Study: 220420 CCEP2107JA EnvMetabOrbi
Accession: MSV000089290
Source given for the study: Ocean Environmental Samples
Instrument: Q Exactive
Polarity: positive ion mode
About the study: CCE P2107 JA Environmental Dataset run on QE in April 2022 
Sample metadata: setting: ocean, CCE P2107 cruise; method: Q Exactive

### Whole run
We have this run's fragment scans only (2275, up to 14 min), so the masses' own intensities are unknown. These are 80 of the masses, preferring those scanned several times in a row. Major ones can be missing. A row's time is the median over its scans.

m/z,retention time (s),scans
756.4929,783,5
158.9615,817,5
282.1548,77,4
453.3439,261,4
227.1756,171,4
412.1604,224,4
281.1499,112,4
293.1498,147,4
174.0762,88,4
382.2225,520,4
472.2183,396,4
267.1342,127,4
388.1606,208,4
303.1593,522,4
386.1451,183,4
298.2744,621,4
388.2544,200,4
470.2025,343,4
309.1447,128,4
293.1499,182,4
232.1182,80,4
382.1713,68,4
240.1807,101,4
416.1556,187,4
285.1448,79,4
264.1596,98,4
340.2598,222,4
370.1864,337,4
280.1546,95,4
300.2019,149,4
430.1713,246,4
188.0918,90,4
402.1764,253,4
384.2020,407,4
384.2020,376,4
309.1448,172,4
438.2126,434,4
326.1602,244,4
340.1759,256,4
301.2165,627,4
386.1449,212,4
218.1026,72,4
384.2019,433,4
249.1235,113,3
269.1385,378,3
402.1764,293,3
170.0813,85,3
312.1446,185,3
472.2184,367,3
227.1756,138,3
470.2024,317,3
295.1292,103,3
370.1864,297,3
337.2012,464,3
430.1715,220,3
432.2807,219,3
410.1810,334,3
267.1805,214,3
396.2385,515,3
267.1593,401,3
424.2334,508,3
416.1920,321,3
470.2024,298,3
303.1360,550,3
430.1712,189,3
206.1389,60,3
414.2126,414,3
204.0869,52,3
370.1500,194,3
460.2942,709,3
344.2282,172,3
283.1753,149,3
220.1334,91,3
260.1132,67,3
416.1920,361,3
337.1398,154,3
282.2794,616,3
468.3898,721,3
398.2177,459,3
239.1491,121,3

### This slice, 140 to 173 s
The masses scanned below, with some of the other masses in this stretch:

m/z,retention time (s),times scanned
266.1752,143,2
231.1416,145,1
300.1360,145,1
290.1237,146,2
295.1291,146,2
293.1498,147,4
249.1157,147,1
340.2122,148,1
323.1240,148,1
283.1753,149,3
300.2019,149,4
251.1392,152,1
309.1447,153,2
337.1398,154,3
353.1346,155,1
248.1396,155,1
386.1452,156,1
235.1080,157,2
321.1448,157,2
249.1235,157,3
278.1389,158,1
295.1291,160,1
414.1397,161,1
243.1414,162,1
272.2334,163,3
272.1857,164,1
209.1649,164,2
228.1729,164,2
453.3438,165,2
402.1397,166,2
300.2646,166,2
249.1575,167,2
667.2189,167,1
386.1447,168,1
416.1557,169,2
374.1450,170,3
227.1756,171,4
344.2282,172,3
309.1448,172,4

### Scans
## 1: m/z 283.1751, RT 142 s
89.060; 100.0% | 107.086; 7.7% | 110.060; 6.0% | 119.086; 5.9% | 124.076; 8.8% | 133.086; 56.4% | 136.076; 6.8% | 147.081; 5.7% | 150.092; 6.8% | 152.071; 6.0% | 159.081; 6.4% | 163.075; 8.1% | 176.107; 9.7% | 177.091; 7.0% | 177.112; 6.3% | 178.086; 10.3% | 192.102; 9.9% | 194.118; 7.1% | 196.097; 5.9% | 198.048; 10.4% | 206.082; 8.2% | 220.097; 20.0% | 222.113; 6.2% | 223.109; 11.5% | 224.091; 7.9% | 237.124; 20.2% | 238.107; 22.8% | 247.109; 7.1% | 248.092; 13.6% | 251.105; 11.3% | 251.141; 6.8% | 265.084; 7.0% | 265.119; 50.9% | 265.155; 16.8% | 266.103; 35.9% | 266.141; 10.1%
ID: By mass alone: 152.071 C8H10NO2+, 150.092 C9H12NO+, 136.076 C8H10NO+, 133.086 C6H13O3+, 124.076 C7H10NO+, 110.060 C6H8NO+, 89.060 C4H9O2+.

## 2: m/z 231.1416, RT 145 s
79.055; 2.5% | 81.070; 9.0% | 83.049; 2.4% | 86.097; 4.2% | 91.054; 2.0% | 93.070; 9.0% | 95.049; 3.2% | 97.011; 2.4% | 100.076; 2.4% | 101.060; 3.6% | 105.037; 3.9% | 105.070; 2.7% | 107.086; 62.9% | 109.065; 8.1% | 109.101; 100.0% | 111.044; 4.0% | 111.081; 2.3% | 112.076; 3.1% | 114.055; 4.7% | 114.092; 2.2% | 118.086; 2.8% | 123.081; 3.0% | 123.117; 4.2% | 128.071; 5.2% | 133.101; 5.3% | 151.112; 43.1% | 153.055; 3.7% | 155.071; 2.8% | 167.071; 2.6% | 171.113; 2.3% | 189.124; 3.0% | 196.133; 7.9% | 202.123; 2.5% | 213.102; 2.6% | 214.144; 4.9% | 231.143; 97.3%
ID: Best ion formula, uncertain: C12H23O2S+. This spectrum alone may not be enough to confirm it.
Peaks: 81.070: C6H9+; 93.070: C7H9+; 107.086: C8H11+; 109.065: C7H9O+; 109.101: C8H13+; 123.117: C9H15+; 133.101: C10H13+; 151.112: C10H15O+; 231.143: precursor

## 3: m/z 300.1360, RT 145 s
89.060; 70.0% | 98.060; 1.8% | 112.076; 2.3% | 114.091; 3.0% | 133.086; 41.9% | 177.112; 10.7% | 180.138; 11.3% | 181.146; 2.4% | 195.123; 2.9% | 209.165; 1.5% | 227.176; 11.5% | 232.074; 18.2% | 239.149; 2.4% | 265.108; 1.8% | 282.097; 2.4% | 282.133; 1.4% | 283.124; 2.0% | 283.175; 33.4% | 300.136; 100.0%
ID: Precursor loses C5H8 to 232.074. By mass alone: 133.086 C6H13O3+, 89.060 C4H9O2+.

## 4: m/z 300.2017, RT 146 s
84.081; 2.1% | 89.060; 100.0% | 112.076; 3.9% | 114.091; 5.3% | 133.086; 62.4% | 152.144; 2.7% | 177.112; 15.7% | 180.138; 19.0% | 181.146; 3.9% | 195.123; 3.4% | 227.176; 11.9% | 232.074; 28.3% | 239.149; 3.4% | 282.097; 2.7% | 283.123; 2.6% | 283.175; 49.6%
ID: Likely Hexaethylene glycol, OCCOCCOCCOCCOCCOCCO (C12H26O7, [M+NH4]+). Likely class: Organooxygen compounds.
Peaks: 89.060: C4H9O2+ (*CCOCCO); 133.086: C6H13O3+ (*CCOCCOCCO); 180.138: C11H18NO+; 283.175: C12H27O7+
Possible structures for C12H26O7 [M+NH4]+ (probability): 0.74 Hexaethylene glycol, OCCOCCOCCOCCOCCOCCO; 0.26 not listed

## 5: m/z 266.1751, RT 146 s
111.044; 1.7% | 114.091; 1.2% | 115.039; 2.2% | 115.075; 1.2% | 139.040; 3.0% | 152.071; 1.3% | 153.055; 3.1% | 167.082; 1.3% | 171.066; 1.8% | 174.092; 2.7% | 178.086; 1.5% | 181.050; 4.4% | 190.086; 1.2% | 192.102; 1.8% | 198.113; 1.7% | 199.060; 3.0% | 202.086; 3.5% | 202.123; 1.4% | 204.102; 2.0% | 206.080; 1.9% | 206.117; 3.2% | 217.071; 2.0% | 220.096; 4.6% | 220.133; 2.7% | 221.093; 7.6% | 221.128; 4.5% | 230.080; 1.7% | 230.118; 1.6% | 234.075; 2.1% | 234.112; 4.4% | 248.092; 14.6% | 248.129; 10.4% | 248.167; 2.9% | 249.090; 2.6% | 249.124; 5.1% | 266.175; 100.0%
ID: Composition C15H24NO3+; not identified further.

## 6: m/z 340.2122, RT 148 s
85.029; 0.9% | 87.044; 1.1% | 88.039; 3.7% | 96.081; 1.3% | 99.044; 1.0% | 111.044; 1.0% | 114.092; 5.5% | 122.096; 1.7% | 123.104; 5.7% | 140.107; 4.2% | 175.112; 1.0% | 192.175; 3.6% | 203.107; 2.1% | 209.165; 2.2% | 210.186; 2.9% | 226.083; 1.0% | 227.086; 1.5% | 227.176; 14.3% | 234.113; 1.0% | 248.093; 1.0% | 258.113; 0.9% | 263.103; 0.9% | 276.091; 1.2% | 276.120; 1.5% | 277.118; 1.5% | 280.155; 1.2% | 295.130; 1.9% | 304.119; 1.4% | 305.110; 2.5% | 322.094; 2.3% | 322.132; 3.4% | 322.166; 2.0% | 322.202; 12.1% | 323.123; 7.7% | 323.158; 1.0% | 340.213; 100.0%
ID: Best ion formula, uncertain: C18H30NO5+.

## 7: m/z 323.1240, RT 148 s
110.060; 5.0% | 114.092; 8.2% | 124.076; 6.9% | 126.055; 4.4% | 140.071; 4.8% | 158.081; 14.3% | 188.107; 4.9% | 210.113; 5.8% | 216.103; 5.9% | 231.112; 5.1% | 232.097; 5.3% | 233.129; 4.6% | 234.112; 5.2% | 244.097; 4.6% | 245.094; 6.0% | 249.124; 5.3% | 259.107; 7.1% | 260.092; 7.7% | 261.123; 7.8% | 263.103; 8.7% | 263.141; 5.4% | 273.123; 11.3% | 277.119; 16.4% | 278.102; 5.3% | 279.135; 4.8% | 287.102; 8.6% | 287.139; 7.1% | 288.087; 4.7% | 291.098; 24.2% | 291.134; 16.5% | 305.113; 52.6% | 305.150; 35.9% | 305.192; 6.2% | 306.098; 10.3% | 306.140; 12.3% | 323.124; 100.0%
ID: Best ion formula, uncertain: C15H19N2O6+.
Peaks: 110.060: C6H8NO+; 114.092: C6H12NO+; 124.076: C7H10NO+; 126.055: C6H8NO2+; 140.071: C7H10NO2+; 158.081: C7H12NO3+; 188.107: C12H14NO+; 210.113: C11H16NO3+; 216.103: C13H14NO2+; 231.112: C13H15N2O2+; 232.097: C13H14NO3+; 233.129: C13H17N2O2+; 234.112: C13H16NO3+; 244.097: C14H14NO3+; 249.124: C13H17N2O3+; 260.092: C14H14NO4+; 261.123: C14H17N2O3+; 263.103: C13H15N2O4+; 277.119: C14H17N2O4+; 278.102: C14H16NO5+; 279.135: C14H19N2O4+; 288.087: C15H14NO5+; 291.098: C14H15N2O5+; 305.113: C15H17N2O5+; 306.098: C15H16NO6+; 323.124: precursor

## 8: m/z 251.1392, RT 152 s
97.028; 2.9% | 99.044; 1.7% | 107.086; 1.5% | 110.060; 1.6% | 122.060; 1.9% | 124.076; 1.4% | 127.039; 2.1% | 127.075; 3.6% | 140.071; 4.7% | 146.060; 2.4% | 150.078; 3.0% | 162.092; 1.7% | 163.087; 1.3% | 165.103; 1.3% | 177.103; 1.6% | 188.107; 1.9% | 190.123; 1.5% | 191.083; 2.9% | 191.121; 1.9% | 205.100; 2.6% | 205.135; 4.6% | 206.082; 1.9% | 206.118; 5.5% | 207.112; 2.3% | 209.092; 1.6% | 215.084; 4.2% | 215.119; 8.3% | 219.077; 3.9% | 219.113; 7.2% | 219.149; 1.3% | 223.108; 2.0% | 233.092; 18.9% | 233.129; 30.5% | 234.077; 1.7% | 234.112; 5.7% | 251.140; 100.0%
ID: Likely formula C13H18N2O3 ([M+H]+, ion C13H19N2O3+).
Peaks: 97.028: C5H5O2+; 99.044: C5H7O2+; 107.086: C8H11+; 110.060: C6H8NO+; 122.060: C7H8NO+; 124.076: C7H10NO+; 127.039: C6H7O3+; 127.075: C7H11O2+; 140.071: C7H10NO2+; 146.060: C9H8NO+; 162.092: C10H12NO+; 163.087: C9H11N2O+; 165.103: C9H13N2O+; 177.103: C10H13N2O+; 188.107: C12H14NO+; 190.123: C12H16NO+; 206.082: C11H12NO3+; 206.118: C12H16NO2+; 207.112: C11H15N2O2+; 209.092: C10H13N2O3+; 215.119: C13H15N2O+; 219.113: C12H15N2O2+; 223.108: C11H15N2O3+; 233.129: C13H17N2O2+; 234.112: C13H16NO3+; 251.140: precursor

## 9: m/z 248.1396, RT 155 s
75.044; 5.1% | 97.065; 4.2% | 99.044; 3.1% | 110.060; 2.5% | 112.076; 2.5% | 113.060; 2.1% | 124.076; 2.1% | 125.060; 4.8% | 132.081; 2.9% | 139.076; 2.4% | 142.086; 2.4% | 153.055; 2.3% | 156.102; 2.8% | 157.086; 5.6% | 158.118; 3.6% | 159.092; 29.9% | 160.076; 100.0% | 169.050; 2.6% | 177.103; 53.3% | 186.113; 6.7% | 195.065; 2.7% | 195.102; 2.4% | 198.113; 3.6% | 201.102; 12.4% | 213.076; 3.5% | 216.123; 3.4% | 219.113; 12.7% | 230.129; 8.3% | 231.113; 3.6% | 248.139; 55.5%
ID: [M+H]+ of C13H17N3O2; a weak lead is 3-amino-N-[2-(5-hydroxy-1H-indol-3-yl)ethyl]propanamide, NCCC(=O)NCCc1c[nH]c2ccc(O)cc12 or something close to it. Likely class: Indoles and derivatives.
Peaks: 75.044: C3H7O2+; 97.065: C6H9O+; 125.060: C7H9O2+; 159.092: C10H11N2+; 160.076: C10H10NO+; 177.103: C10H13N2O+; 201.102: C12H13N2O+; 219.113: C12H15N2O2+; 230.129: C13H16N3O+; 248.139: precursor
Possible structures for C13H17N3O2 [M+H]+ (probability): 0.33 3-amino-N-[2-(5-hydroxy-1H-indol-3-yl)ethyl]propanamide, NCCC(=O)NCCc1c[nH]c2ccc(O)cc12; 0.67 not listed

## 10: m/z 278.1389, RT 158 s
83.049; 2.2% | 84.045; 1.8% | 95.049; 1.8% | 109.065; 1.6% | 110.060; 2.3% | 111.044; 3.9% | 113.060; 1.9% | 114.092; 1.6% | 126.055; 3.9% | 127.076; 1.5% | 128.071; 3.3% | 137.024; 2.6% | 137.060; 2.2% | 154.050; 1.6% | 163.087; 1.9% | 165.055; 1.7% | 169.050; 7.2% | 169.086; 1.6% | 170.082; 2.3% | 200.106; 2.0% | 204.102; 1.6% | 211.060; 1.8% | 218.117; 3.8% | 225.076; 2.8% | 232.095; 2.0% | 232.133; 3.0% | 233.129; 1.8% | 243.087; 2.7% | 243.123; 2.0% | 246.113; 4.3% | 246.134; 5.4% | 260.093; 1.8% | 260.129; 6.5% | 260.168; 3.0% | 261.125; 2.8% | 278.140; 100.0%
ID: Likely formula C15H19NO4 ([M+H]+, ion C15H20NO4+).
Peaks: 83.049: C5H7O+; 84.045: C4H6NO+; 95.049: C6H7O+; 109.065: C7H9O+; 110.060: C6H8NO+; 111.044: C6H7O2+; 113.060: C6H9O2+; 114.092: C6H12NO+; 126.055: C6H8NO2+; 127.076: C7H11O2+; 128.071: C6H10NO2+; 137.024: C7H5O3+; 137.060: C8H9O2+; 154.050: C7H8NO3+; 165.055: C9H9O3+; 169.050: C8H9O4+; 169.086: C9H13O3+; 170.082: C8H12NO3+; 200.106: C13H14NO+; 204.102: C12H14NO2+; 232.133: C14H18NO2+; 246.113: C14H16NO3+; 260.129: C15H18NO3+; 278.140: precursor

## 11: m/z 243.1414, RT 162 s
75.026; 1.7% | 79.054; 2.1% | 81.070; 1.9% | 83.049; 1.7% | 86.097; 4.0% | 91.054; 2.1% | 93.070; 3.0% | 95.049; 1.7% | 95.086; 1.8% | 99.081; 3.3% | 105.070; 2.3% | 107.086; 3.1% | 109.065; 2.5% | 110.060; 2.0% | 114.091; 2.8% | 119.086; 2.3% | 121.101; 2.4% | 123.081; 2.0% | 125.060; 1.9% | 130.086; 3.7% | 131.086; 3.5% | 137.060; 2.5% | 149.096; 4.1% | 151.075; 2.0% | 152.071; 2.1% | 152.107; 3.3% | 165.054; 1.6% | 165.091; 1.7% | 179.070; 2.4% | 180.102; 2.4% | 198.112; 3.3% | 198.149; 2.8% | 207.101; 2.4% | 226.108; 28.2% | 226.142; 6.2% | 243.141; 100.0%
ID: By mass alone: 130.086 C6H12NO2+, 125.060 C7H9O2+, 121.101 C9H13+, 114.091 C6H12NO+, 109.065 C7H9O+, 107.086 C8H11+, 99.081 C6H11O+, 95.086 C7H11+, 95.049 C6H7O+, 93.070 C7H9+, 86.097 C5H12N+, 83.049 C5H7O+, 81.070 C6H9+, 79.054 C6H7+.

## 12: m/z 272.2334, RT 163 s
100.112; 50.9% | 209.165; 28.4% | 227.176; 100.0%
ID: Precursor loses C2H7N to 227.176. Formula candidates: C14H30N3O2+, score 0.82. If right, neutral C14H29N3O2, [M+H]+. If C14H30N3O2+: fragments: 227.176 C12H23N2O2+, 209.165 C12H21N2O+, 100.112 C6H14N+.

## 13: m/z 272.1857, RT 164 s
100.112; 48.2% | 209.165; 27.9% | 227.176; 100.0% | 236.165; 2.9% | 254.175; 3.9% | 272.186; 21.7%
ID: Best ion formula, uncertain: C14H26NO4+. This spectrum alone may not be enough to confirm it. Much of the strong signal is not assigned to this ion.

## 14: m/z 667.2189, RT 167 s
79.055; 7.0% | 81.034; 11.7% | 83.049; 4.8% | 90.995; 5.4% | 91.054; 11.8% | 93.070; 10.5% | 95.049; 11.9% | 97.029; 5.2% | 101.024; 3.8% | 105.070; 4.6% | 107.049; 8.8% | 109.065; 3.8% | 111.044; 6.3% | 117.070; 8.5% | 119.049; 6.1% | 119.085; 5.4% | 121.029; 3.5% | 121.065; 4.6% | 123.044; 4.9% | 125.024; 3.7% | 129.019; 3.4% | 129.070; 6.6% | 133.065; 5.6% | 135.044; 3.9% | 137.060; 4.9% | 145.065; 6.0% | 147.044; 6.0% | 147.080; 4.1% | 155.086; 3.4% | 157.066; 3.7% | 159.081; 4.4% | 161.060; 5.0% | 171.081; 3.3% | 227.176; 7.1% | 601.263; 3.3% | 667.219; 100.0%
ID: By mass alone: 137.060 C8H9O2+, 129.070 C10H9+, 129.019 C5H5O4+, 125.024 C6H5O3+, 123.044 C7H7O2+, 119.085 C9H11+, 117.070 C9H9+, 111.044 C6H7O2+, 109.065 C7H9O+, 107.049 C7H7O+, 105.070 C8H9+, 101.024 C4H5O3+, 97.029 C5H5O2+, 95.049 C6H7O+, 93.070 C7H9+, 91.054 C7H7+, 83.049 C5H7O+, 81.034 C5H5O+, 79.055 C6H7+. Formula candidates: C26H39N2O18+, score 0.31.

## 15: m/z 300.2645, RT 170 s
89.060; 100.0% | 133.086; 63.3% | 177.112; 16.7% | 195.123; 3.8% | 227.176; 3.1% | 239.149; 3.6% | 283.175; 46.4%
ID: By mass alone: 89.060 C4H9O2+.

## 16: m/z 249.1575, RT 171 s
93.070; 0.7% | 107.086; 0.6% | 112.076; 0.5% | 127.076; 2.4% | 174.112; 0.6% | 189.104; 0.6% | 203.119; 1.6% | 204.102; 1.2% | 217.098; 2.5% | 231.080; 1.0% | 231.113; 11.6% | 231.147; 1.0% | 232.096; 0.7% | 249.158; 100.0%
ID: Composition C12H22N2NaO2+; not identified further. Another ion of the same compound would help confirm this.

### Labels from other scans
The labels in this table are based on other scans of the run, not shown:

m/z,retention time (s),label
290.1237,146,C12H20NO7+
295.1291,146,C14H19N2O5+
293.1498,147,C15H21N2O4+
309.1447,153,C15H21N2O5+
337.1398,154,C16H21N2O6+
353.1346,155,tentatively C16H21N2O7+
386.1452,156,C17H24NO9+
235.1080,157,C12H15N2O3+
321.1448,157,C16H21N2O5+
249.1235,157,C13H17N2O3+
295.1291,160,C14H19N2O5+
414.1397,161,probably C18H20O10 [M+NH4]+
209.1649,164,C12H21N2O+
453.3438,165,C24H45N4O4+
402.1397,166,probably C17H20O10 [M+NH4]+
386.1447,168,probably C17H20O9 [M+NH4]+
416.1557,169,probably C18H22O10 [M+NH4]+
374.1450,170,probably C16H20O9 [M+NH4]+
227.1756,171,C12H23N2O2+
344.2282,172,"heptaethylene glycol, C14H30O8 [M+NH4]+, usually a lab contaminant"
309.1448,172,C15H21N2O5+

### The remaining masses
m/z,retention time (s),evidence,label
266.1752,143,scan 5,probably C15H24NO3+
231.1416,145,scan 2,tentatively C12H23O2S+
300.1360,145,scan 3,unknown
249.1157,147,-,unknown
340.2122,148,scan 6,tentatively C18H30NO5+
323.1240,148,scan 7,tentatively C15H19N2O6+
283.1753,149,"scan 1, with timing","probably [M+H]+ of the molecule that gives 300.2019 (likely Hexaethylene glycol), usually a lab contaminant"
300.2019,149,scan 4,"likely Hexaethylene glycol, C12H26O7 [M+NH4]+, usually a lab contaminant"
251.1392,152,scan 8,probably C13H18N2O3 [M+H]+
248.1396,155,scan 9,"tentatively 3-amino-N-[2-(5-hydroxy-1H-indol-3-yl)ethyl]propanamide or an isomer, C13H17N3O2 [M+H]+"
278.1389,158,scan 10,probably C15H19NO4 [M+H]+
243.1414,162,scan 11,unknown
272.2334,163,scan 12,unknown
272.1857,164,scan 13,tentatively C14H26NO4+ (the spectrum may be mixed)
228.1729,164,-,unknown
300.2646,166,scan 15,unknown
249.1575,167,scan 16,probably C12H22N2NaO2+
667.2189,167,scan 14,unknown

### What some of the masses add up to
- At 149 s, 2 masses probably come from one molecule, likely Hexaethylene glycol (C12H26O7), usually a lab contaminant: 300.2019 [M+NH4]+ and 283.1753 [M+H]+.